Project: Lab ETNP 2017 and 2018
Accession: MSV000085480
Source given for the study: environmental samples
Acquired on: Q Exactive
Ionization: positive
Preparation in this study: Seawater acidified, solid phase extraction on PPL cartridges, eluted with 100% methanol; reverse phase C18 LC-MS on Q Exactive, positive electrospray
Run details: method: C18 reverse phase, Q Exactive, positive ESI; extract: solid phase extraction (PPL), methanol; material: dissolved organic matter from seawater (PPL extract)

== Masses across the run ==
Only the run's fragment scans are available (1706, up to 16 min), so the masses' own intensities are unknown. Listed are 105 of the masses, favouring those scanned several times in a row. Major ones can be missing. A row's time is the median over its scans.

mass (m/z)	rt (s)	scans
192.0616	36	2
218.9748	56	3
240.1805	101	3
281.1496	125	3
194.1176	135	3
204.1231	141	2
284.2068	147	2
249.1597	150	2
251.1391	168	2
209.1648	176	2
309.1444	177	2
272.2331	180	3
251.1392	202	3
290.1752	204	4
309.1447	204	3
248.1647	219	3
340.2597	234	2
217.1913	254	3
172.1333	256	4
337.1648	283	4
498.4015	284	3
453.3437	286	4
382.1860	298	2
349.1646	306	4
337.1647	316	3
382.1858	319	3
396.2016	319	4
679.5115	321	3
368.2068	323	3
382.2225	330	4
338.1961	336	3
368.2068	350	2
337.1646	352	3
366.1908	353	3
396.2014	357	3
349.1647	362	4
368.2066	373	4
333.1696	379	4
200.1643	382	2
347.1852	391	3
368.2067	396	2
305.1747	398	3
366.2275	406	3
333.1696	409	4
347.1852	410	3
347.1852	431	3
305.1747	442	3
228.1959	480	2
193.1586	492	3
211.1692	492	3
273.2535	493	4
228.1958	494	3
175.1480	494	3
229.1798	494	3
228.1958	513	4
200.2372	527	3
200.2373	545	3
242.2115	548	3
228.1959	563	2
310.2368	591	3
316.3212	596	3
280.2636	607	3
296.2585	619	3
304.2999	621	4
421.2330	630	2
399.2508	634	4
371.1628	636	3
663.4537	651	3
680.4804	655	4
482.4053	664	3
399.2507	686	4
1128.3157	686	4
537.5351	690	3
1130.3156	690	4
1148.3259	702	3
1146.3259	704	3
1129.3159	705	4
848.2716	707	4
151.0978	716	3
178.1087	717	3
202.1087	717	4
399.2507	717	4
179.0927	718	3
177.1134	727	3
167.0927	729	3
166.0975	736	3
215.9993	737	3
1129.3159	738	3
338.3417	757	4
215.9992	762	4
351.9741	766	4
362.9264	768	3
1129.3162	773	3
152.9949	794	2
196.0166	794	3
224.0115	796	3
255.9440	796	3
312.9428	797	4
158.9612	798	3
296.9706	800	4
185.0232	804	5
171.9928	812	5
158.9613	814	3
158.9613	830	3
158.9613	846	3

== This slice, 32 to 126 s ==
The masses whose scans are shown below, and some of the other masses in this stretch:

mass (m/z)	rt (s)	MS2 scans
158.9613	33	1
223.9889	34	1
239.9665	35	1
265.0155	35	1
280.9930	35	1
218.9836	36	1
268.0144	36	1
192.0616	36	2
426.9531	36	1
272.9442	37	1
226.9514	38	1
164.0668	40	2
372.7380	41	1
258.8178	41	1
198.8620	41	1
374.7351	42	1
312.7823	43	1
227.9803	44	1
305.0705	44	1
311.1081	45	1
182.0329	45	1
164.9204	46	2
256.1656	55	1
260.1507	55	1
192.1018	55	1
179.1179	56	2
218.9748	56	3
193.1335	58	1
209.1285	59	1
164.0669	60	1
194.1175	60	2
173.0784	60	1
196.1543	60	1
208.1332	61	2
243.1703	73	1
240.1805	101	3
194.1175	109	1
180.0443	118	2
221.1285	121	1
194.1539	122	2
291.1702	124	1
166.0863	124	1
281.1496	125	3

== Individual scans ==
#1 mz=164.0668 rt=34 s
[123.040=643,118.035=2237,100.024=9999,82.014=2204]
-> Likely magnesium adduct ion: MgC6H10N3O+.

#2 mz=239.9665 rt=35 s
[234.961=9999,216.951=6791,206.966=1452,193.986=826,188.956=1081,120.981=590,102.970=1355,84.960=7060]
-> Reads as inorganic or metal-containing ion.

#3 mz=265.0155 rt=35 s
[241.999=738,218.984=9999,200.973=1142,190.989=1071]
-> Reads as metal adduct ion.

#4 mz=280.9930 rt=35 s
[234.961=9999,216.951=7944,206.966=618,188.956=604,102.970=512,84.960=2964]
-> Reads as inorganic or metal-containing ion.

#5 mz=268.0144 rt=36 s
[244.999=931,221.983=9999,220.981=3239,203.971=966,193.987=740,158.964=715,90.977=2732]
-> Reads as inorganic or metal-containing ion.

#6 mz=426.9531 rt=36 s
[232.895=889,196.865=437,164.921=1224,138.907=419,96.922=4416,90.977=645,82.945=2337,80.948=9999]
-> Reads as inorganic or metal-containing ion.

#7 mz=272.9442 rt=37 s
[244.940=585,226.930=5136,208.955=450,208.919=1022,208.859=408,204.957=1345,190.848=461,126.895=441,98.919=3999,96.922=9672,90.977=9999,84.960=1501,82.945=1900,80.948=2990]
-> Reads as inorganic or metal-containing ion.

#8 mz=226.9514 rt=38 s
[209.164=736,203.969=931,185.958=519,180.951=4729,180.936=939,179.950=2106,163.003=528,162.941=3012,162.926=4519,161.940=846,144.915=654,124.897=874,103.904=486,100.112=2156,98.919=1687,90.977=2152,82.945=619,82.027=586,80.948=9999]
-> Reads as salt cluster ion.

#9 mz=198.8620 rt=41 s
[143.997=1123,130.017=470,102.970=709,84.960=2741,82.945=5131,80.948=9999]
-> Reads as inorganic or metal-containing ion.

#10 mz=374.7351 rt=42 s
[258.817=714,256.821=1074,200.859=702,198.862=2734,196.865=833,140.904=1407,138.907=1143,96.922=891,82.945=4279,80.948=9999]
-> Reads as inorganic or metal-containing ion.

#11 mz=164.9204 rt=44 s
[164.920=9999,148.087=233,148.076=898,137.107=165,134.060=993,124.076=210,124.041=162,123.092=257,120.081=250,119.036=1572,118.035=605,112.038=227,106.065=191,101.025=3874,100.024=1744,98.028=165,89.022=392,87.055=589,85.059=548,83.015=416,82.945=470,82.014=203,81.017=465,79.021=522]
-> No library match. Formula: undetermined.

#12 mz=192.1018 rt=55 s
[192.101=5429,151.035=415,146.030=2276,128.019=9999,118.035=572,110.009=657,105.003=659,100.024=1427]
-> Tentative composition C11H14NO2+. The call may need more than this one scan. Much of the strong signal is not assigned to this ion.

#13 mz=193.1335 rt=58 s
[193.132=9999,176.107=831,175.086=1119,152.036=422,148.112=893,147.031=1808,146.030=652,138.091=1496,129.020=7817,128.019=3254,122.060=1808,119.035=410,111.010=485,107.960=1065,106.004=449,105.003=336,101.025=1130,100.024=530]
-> Tentative composition C11H17N2O+. The call may need more than this one scan.

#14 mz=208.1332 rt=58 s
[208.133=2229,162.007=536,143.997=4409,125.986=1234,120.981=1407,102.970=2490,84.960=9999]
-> Tentative composition C12H18NO2+. Much of the strong signal is not assigned to this ion.

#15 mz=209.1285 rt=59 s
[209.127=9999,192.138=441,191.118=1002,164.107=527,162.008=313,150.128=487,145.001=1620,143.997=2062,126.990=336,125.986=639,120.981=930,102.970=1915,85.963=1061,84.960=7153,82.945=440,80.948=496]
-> Tentative composition C11H17N2O2+. A better scan would help confirm this. Much of the strong signal is not assigned to this ion.

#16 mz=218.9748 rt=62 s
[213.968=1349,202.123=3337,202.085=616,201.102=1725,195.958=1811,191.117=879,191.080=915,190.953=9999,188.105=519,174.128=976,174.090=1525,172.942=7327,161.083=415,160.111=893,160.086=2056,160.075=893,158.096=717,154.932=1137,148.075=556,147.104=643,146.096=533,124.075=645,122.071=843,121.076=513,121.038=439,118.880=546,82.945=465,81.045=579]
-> Reads as inorganic or metal-containing ion.

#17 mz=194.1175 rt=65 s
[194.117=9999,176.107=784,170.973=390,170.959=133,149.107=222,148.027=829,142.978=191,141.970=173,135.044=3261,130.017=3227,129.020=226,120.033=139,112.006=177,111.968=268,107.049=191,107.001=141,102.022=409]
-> Tentative composition C11H16NO2+.

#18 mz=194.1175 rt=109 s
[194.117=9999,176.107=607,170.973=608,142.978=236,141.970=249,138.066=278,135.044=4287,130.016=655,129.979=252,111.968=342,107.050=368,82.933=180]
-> C11H16NO2+; most likely C11H15NO2 as [M+H]+. No structure assigned. A better scan would help confirm this.
Assigned peaks: 107.050: C7H7O+ (loss of C4H9NO) | 135.044: C8H7O2+ (loss of C3H9N) | 176.107: C11H14NO+ (loss of H2O) | 194.117: C11H16NO2+ (precursor)

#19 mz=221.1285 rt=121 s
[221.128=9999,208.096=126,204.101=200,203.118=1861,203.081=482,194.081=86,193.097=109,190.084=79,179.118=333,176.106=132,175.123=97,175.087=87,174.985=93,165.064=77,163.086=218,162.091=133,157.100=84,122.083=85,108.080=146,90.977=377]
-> C12H17N2O2+; most likely C12H16N2O2 as [M+H]+. No structure assigned. A better scan would help confirm this.
Assigned peaks: 108.080: C7H10N+ (loss of C5H7NO2) | 162.091: C10H12NO+ (loss of C2H5NO) | 163.086: C9H11N2O+ (loss of C3H6O) | 175.087: C10H11N2O+ (loss of C2H6O) | 175.123: C11H15N2+ (loss of CH2O2) | 176.106: C11H14NO+ (loss of CH3NO) | 179.118: C10H15N2O+ (loss of C2H2O) | 193.097: C10H13N2O2+ (loss of C2H4) | 203.118: C12H15N2O+ (loss of H2O) | 221.128: C12H17N2O2+ (precursor)

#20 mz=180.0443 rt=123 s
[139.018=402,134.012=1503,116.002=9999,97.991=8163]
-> Likely calcium adduct ion: CaC6H10N3O+.

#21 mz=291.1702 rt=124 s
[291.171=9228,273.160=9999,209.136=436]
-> [M+H]+ of C16H22N2O3; a weak lead is Procaterol, CCC(NC(C)C)C(O)c1ccc(O)c2nc(O)ccc12 or something close to it.
Structure candidates for C16H22N2O3 [M+H]+, most likely first: Procaterol, CCC(NC(C)C)C(O)c1ccc(O)c2nc(O)ccc12 (39%) | CC1CC23NC4CCN2C(=O)CCC32C(CC(=O)C42)C1O (in silico) (3%) | not listed (58%)
Assigned peaks: 273.160: C16H21N2O2+ (loss of H2O) | 291.171: C16H23N2O3+ (precursor)

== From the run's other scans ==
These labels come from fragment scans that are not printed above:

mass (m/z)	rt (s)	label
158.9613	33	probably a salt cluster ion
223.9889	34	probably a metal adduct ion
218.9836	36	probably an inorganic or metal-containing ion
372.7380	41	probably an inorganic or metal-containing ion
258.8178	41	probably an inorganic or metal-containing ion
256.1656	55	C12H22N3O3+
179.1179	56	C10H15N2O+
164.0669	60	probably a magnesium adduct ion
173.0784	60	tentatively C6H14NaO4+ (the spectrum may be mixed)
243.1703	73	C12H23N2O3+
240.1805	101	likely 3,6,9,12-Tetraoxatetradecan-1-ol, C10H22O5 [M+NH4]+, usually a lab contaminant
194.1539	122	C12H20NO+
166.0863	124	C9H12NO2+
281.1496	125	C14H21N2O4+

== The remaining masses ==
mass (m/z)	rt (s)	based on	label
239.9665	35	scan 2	probably an inorganic or metal-containing ion
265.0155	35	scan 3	probably a metal adduct ion
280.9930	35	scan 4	probably an inorganic or metal-containing ion
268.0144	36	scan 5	probably an inorganic or metal-containing ion
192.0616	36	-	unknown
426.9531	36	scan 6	probably an inorganic or metal-containing ion
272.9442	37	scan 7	probably an inorganic or metal-containing ion
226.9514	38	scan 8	probably a salt cluster ion
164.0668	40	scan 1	probably a magnesium adduct ion
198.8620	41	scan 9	probably an inorganic or metal-containing ion
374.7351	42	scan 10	probably an inorganic or metal-containing ion
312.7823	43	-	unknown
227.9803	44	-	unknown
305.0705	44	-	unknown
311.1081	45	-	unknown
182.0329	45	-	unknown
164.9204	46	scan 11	unknown
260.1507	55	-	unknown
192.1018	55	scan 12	tentatively C11H14NO2+ (the spectrum may be mixed)
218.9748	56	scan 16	probably an inorganic or metal-containing ion
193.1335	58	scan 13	tentatively C11H17N2O+
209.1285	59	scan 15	tentatively C11H17N2O2+ (the spectrum may be mixed)
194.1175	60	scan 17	tentatively C11H16NO2+
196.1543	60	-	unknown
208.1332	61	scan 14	tentatively C12H18NO2+ (the spectrum may be mixed)
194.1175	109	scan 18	probably C11H15NO2 [M+H]+
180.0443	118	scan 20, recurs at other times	probably a calcium adduct ion (perhaps background, or a peak's tail)
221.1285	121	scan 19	probably C12H16N2O2 [M+H]+
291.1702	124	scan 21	tentatively Procaterol or an isomer, C16H22N2O3 [M+H]+